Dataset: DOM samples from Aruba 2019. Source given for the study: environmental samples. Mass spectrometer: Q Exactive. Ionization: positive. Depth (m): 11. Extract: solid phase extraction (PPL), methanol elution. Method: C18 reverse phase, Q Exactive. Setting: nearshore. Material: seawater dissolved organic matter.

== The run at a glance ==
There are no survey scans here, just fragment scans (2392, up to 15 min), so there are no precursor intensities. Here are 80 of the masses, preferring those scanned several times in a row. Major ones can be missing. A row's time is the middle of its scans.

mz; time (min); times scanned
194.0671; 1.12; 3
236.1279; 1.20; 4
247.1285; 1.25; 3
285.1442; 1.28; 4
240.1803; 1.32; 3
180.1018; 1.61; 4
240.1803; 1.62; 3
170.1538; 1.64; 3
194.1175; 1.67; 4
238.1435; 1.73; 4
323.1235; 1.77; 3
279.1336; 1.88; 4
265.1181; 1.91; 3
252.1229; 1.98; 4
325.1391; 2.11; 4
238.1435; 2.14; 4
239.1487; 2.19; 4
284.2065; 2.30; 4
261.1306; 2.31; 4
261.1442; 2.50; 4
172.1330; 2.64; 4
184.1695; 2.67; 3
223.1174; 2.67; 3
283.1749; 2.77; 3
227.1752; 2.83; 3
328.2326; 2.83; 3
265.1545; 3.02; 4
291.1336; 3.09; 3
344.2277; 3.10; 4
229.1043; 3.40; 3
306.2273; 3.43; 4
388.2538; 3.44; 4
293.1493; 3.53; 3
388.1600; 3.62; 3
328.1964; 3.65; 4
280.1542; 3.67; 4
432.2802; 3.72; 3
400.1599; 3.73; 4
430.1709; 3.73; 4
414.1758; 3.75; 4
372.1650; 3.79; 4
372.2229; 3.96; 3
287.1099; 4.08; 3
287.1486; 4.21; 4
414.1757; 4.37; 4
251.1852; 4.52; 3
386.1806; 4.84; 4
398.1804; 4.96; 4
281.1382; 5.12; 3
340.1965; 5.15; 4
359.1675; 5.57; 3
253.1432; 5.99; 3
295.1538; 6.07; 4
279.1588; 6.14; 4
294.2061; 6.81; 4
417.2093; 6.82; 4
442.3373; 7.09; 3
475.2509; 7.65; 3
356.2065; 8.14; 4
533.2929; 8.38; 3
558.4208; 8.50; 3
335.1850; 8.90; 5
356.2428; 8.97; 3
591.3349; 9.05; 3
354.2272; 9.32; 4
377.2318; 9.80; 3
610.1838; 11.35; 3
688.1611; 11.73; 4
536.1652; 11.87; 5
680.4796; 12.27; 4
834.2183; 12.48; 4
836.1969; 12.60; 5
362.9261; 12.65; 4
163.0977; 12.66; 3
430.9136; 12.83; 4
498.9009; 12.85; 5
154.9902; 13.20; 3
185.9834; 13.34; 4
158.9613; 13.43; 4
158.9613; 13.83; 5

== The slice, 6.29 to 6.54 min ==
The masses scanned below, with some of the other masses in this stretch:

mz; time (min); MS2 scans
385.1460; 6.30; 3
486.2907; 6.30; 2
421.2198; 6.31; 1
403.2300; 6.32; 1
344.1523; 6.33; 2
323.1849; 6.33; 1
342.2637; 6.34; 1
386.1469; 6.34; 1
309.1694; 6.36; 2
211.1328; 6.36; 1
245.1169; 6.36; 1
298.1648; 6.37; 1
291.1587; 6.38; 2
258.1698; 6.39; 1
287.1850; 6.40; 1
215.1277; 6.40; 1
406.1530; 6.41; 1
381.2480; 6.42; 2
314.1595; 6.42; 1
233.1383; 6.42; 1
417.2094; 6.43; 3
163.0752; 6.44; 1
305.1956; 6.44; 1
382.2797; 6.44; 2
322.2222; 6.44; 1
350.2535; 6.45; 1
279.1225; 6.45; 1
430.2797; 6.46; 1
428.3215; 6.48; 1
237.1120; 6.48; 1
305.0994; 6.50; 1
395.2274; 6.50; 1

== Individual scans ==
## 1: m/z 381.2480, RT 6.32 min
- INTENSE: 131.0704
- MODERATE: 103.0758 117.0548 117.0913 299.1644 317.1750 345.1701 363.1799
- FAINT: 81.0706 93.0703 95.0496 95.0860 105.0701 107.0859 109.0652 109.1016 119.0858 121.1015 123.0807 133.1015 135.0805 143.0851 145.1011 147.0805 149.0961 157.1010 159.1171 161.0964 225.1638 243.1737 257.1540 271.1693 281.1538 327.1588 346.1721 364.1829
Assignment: Best ion formula, uncertain: C18H37O8+. Confidence 0.59.
Peak formulas, by exact mass: 161.0964: C11H13O+; 159.1171: C12H15+; 157.1010: C12H13+; 149.0961: C10H13O+; 147.0805: C10H11O+; 145.1011: C11H13+; 143.0851: C11H11+; 135.0805: C9H11O+; 133.1015: C10H13+; 131.0704: C6H11O3+; 123.0807: C8H11O+; 121.1015: C9H13+; 119.0858: C9H11+; 117.0913: C6H13O2+; 117.0548: C5H9O3+; 109.1016: C8H13+; 109.0652: C7H9O+; 107.0859: C8H11+; 105.0701: C8H9+; 103.0758: C5H11O2+; 95.0860: C7H11+; 95.0496: C6H7O+; 93.0703: C7H9+; 81.0706: C6H9+

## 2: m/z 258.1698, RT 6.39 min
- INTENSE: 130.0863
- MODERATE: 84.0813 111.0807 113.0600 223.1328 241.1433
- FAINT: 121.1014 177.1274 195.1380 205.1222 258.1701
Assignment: Composition C13H24NO4+; not identified further. Confidence 0.93. Likely class: Carboxylic acids and derivatives.
Peak formulas, by exact mass: 258.1701: C13H24NO4+ (precursor); 241.1433: C13H21O4+; 223.1328: C13H19O3+; 205.1222: C13H17O2+; 195.1380: C12H19O2+; 177.1274: C12H17O+; 130.0863: C6H12NO2+; 113.0600: C6H9O2+; 111.0807: C7H11O+; 84.0813: C5H10N+

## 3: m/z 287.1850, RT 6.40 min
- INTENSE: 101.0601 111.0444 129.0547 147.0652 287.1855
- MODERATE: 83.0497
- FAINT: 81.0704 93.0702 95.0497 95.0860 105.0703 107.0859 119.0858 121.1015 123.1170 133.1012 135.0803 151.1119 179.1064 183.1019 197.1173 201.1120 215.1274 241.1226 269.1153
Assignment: Composition C15H27O5+; not identified further. Confidence 0.99.
Peak formulas, by exact mass: 287.1855: C15H27O5+ (precursor); 215.1274: C11H19O4+; 201.1120: C10H17O4+; 197.1173: C11H17O3+; 183.1019: C10H15O3+; 147.0652: C6H11O4+; 133.1012: C10H13+; 129.0547: C6H9O3+; 111.0444: C6H7O2+; 101.0601: C5H9O2+; 83.0497: C5H7O+

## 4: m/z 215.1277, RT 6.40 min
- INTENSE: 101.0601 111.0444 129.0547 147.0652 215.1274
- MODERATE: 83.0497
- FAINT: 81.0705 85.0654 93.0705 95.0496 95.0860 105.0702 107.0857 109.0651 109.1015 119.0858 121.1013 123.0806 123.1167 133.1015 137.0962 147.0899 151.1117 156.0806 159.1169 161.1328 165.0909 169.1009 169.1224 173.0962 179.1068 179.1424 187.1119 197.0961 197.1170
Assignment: Composition C11H19O4+; not identified further. Confidence 1.00.
Peak formulas, by exact mass: 215.1274: C11H19O4+ (precursor); 197.1170: C11H17O3+; 179.1068: C11H15O2+; 169.1224: C10H17O2+; 151.1117: C10H15O+; 147.0652: C6H11O4+; 137.0962: C9H13O+; 133.1015: C10H13+; 129.0547: C6H9O3+; 119.0858: C9H11+; 111.0444: C6H7O2+; 109.1015: C8H13+; 101.0601: C5H9O2+; 95.0860: C7H11+; 83.0497: C5H7O+

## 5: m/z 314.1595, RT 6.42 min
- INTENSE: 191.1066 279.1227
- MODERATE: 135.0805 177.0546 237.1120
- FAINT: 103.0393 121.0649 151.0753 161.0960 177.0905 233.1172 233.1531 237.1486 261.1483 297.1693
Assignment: C15H24NO6+; most likely C15H20O6 as [M+NH4]+. No structure assigned. Confidence 0.99.
Peak formulas, by exact mass: 279.1227: C15H19O5+; 237.1486: C14H21O3+; 237.1120: C13H17O4+; 233.1172: C14H17O3+; 191.1066: C12H15O2+; 177.0905: C11H13O2+; 161.0960: C11H13O+; 151.0753: C9H11O2+; 135.0805: C9H11O+; 103.0393: C4H7O3+

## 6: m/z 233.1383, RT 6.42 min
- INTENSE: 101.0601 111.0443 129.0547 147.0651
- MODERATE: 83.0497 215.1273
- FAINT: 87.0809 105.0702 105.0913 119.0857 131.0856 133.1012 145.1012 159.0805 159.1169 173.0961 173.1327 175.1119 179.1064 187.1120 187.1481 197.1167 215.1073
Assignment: C11H21O5+; most likely C11H20O5 as [M+H]+. No structure assigned. Confidence 0.99.
Peak formulas, by exact mass: 215.1273: C11H19O4+; 147.0651: C6H11O4+; 129.0547: C6H9O3+; 111.0443: C6H7O2+; 105.0913: C5H13O2+; 101.0601: C5H9O2+; 87.0809: C5H11O+; 83.0497: C5H7O+

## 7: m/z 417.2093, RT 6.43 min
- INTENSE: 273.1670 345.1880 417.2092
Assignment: C18H34NaO9+; most likely C18H34O9 as [M+Na]+. No structure assigned. Confidence 0.78.
Chance of each structure for C18H34O9 [M+Na]+: C=CCOCCOCCOCCOCCOCCOCCOCCC(=O)O (0.09); CCCCOCCOCCOCCOCCOCCC(=O)OCCC(=O)O (in silico) (0.04); none of these (0.87)
Peak formulas, by exact mass: 417.2092: C18H34NaO9+ (precursor); 345.1880: C15H30NaO7+; 273.1670: C12H26NaO5+

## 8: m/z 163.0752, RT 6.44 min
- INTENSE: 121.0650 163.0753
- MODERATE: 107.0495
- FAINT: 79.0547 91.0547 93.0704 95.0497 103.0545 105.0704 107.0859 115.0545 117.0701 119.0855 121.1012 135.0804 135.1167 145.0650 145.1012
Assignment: Composition C10H11O2+; not identified further. Confidence 1.00.
Peak formulas, by exact mass: 163.0753: C10H11O2+ (precursor); 145.0650: C10H9O+; 135.0804: C9H11O+; 121.0650: C8H9O+; 117.0701: C9H9+; 107.0859: C8H11+; 107.0495: C7H7O+; 105.0704: C8H9+; 93.0704: C7H9+; 91.0547: C7H7+

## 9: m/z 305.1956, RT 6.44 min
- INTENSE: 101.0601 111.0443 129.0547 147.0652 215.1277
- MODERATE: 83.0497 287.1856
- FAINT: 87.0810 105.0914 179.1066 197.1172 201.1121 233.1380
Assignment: C15H29O6+; most likely C15H28O6 as [M+H]+. No structure assigned. Confidence 1.00. Likely class: Fatty Acyls.
Chance of each structure for C15H28O6 [M+H]+: CC(C)(CO)COC(=O)CCCCC(=O)OCCCCO (in silico) (0.09); O=C(CCCCC(=O)OCCCCCO)OCCCCO (in silico) (0.06); none of these (0.85)
Peak formulas, by exact mass: 287.1856: C15H27O5+; 215.1277: C11H19O4+; 201.1121: C10H17O4+; 147.0652: C6H11O4+; 129.0547: C6H9O3+; 111.0443: C6H7O2+; 101.0601: C5H9O2+; 83.0497: C5H7O+

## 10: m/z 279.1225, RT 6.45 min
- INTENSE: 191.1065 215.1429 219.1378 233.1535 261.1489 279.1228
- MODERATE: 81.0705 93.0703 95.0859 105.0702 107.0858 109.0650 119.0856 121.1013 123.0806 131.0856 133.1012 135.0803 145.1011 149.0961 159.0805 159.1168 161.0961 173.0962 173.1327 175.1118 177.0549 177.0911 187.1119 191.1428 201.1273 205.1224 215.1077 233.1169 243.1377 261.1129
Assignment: Composition C15H19O5+; not identified further. Confidence 0.99.
Peak formulas, by exact mass: 279.1228: C15H19O5+ (precursor); 261.1129: C15H17O4+; 233.1169: C14H17O3+; 215.1077: C14H15O2+; 205.1224: C13H17O2+; 201.1273: C14H17O+; 191.1428: C13H19O+; 191.1065: C12H15O2+; 187.1119: C13H15O+; 177.0911: C11H13O2+; 177.0549: C10H9O3+; 175.1118: C12H15O+; 173.1327: C13H17+; 173.0962: C12H13O+; 161.0961: C11H13O+; 159.1168: C12H15+; 159.0805: C11H11O+; 149.0961: C10H13O+; 145.1011: C11H13+; 135.0803: C9H11O+; 133.1012: C10H13+; 131.0856: C10H11+; 123.0806: C8H11O+; 121.1013: C9H13+; 119.0856: C9H11+; 109.0650: C7H9O+; 107.0858: C8H11+; 105.0702: C8H9+; 95.0859: C7H11+; 93.0703: C7H9+; 81.0705: C6H9+

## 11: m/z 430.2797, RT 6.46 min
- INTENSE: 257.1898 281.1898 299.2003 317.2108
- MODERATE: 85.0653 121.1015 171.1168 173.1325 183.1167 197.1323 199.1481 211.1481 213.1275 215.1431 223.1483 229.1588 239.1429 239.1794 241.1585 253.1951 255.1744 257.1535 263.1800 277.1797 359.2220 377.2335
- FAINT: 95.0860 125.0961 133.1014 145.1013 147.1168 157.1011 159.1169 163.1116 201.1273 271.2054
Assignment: C22H40NO7+; most likely C22H36O7 as [M+NH4]+. No structure assigned. Confidence 0.94.
Peak formulas, by exact mass: 377.2335: C22H33O5+; 359.2220: C22H31O4+; 317.2108: C20H29O3+; 299.2003: C20H27O2+; 281.1898: C20H25O+; 271.2054: C19H27O+; 253.1951: C19H25+; 229.1588: C16H21O+; 223.1483: C17H19+; 215.1431: C15H19O+; 213.1275: C15H17O+; 211.1481: C16H19+; 201.1273: C14H17O+; 199.1481: C15H19+; 197.1323: C15H17+; 183.1167: C14H15+; 173.1325: C13H17+; 171.1168: C13H15+; 163.1116: C11H15O+; 159.1169: C12H15+; 157.1011: C12H13+; 147.1168: C11H15+; 145.1013: C11H13+; 133.1014: C10H13+; 125.0961: C8H13O+; 121.1015: C9H13+; 95.0860: C7H11+; 85.0653: C5H9O+

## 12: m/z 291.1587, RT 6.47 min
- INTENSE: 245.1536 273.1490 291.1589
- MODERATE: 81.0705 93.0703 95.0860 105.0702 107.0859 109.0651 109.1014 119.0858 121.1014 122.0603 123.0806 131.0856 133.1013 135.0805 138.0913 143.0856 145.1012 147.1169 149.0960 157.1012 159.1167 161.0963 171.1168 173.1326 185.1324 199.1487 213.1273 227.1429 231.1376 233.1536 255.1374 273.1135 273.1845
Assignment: Level 3: related to the [M+H]+ ion of parthenolide, C=C1C(=O)OC2C1CCC(C)=CCCC1(C)OC21, with +C2H2O (+42.0106 Da). Formula C17H22O4, [M+H]+. The scaffold is a hypothesis.
Peak formulas, by exact mass: 291.1589: C17H23O4+ (precursor); 273.1490: C17H21O3+; 255.1374: C17H19O2+; 245.1536: C16H21O2+; 231.1376: C15H19O2+; 227.1429: C16H19O+; 213.1273: C15H17O+; 185.1324: C14H17+; 171.1168: C13H15+; 161.0963: C11H13O+; 159.1167: C12H15+; 157.1012: C12H13+; 149.0960: C10H13O+; 147.1169: C11H15+; 145.1012: C11H13+; 143.0856: C11H11+; 135.0805: C9H11O+; 133.1013: C10H13+; 131.0856: C10H11+; 123.0806: C8H11O+; 121.1014: C9H13+; 119.0858: C9H11+; 109.1014: C8H13+; 109.0651: C7H9O+; 107.0859: C8H11+; 105.0702: C8H9+; 95.0860: C7H11+; 93.0703: C7H9+; 81.0705: C6H9+

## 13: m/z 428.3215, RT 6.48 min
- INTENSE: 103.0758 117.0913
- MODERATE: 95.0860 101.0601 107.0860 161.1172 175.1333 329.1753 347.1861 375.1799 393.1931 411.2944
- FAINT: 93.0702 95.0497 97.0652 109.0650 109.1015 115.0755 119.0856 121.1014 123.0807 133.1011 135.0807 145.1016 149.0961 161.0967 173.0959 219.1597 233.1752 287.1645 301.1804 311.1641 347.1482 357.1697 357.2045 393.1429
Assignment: C20H46NO8+; most likely C20H42O8 as [M+NH4]+. No structure assigned. Confidence 0.96.
Peak formulas, by exact mass: 233.1752: C12H25O4+; 219.1597: C11H23O4+; 175.1333: C9H19O3+; 173.0959: C12H13O+; 161.1172: C8H17O3+; 161.0967: C11H13O+; 149.0961: C10H13O+; 145.1016: C11H13+; 135.0807: C9H11O+; 133.1011: C10H13+; 123.0807: C8H11O+; 121.1014: C9H13+; 119.0856: C9H11+; 117.0913: C6H13O2+; 115.0755: C6H11O2+; 109.1015: C8H13+; 109.0650: C7H9O+; 107.0860: C8H11+; 103.0758: C5H11O2+; 101.0601: C5H9O2+; 97.0652: C6H9O+; 95.0860: C7H11+; 95.0497: C6H7O+; 93.0702: C7H9+

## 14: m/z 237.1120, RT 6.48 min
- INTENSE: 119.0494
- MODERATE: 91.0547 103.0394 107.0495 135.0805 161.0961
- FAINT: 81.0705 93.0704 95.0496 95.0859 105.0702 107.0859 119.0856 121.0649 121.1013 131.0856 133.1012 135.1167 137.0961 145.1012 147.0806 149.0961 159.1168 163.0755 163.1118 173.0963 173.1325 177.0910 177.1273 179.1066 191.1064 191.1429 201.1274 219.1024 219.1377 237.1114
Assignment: Composition C13H17O4+; not identified further. Confidence 0.99.
Peak formulas, by exact mass: 237.1114: C13H17O4+ (precursor); 191.1064: C12H15O2+; 179.1066: C11H15O2+; 161.0961: C11H13O+; 159.1168: C12H15+; 137.0961: C9H13O+; 135.0805: C9H11O+; 133.1012: C10H13+; 119.0494: C8H7O+; 107.0495: C7H7O+; 105.0702: C8H9+; 103.0394: C4H7O3+; 91.0547: C7H7+

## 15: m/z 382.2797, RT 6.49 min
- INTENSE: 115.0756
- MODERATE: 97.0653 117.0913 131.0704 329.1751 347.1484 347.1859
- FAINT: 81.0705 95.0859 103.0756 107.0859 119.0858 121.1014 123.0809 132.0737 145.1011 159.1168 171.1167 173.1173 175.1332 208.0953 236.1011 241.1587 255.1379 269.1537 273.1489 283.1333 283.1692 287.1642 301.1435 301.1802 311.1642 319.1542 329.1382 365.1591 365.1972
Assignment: C18H40NO7+; most likely C18H36O7 as [M+NH4]+. No structure assigned. Confidence 0.95.
Peak formulas, by exact mass: 131.0704: C6H11O3+; 117.0913: C6H13O2+; 115.0756: C6H11O2+; 103.0756: C5H11O2+; 97.0653: C6H9O+

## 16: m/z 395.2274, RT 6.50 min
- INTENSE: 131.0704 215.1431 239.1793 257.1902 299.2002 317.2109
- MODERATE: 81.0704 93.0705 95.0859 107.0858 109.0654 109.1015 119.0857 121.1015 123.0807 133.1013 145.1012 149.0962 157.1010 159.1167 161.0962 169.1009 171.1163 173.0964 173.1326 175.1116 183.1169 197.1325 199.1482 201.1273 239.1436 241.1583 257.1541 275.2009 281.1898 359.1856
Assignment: Appears at about the same time as scan 7, and the two masses fit one molecule, C18H34O9, as [M+Na]+ there and [M+H]+ here. The ion is then C18H35O9+.
Peak formulas, by exact mass: 215.1431: C15H19O+; 201.1273: C14H17O+; 199.1482: C15H19+; 197.1325: C15H17+; 183.1169: C14H15+; 175.1116: C12H15O+; 173.1326: C13H17+; 173.0964: C12H13O+; 171.1163: C13H15+; 169.1009: C13H13+; 161.0962: C11H13O+; 159.1167: C12H15+; 157.1010: C12H13+; 149.0962: C10H13O+; 145.1012: C11H13+; 133.1013: C10H13+; 131.0704: C6H11O3+; 123.0807: C8H11O+; 121.1015: C9H13+; 119.0857: C9H11+; 109.1015: C8H13+; 109.0654: C7H9O+; 107.0858: C8H11+; 95.0859: C7H11+; 93.0705: C7H9+; 81.0704: C6H9+

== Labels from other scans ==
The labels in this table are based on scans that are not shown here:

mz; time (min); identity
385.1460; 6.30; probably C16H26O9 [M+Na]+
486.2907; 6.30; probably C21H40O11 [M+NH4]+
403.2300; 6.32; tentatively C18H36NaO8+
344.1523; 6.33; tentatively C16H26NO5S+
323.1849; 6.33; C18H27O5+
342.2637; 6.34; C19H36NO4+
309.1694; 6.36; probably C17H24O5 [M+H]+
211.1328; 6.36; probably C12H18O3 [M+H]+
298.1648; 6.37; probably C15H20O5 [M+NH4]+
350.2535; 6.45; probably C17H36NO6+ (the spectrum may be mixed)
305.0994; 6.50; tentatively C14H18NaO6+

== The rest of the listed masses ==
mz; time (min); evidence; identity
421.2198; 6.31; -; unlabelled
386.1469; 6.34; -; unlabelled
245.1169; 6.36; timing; probably [M+H-2H2O]+ of the molecule that gives 298.1648 (C15H20O5)
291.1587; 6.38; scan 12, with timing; probably [M+H-H2O]+ of the molecule that gives 309.1694 (C17H24O5)
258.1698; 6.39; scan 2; C13H24NO4+
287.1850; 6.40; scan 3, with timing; probably [M+H-H2O]+ of the molecule that gives 305.1956 (C15H28O6)
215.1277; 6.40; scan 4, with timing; probably [M+H-H2O]+ of the molecule that gives 233.1383 (C11H20O5)
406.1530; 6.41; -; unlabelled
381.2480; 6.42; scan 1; tentatively C18H37O8+
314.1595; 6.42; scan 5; probably C15H20O6 [M+NH4]+
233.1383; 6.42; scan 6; probably C11H20O5 [M+H]+
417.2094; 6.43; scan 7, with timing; probably [M+Na]+ of the molecule that gives 395.2274 (C18H34O9)
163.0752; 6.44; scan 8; C10H11O2+
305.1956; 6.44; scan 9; probably C15H28O6 [M+H]+
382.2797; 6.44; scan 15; probably C18H36O7 [M+NH4]+
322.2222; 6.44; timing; probably [M+NH4]+ of the molecule that gives 305.1956 (C15H28O6)
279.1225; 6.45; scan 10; C15H19O5+
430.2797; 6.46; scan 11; probably C22H36O7 [M+NH4]+
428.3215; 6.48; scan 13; probably C20H42O8 [M+NH4]+
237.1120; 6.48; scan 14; C13H17O4+
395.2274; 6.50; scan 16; probably C18H34O9 [M+H]+

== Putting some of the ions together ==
- At 6.36 min, 2 masses probably come from one molecule, C17H24O5: 309.1694 [M+H]+ and 291.1587 [M+H-H2O]+.
- At 6.37 min, 2 masses probably come from one molecule, C15H20O5: 298.1648 [M+NH4]+ and 245.1169 [M+H-2H2O]+.
- At 6.42 min, 2 masses probably come from one molecule, C11H20O5: 233.1383 [M+H]+ and 215.1277 [M+H-H2O]+.
- At 6.44 min, 3 masses probably come from one molecule, C15H28O6: 305.1956 [M+H]+, 322.2222 [M+NH4]+ and 287.1850 [M+H-H2O]+.
- At 6.50 min, 2 masses probably come from one molecule, C18H34O9: 395.2274 [M+H]+ and 417.2094 [M+Na]+.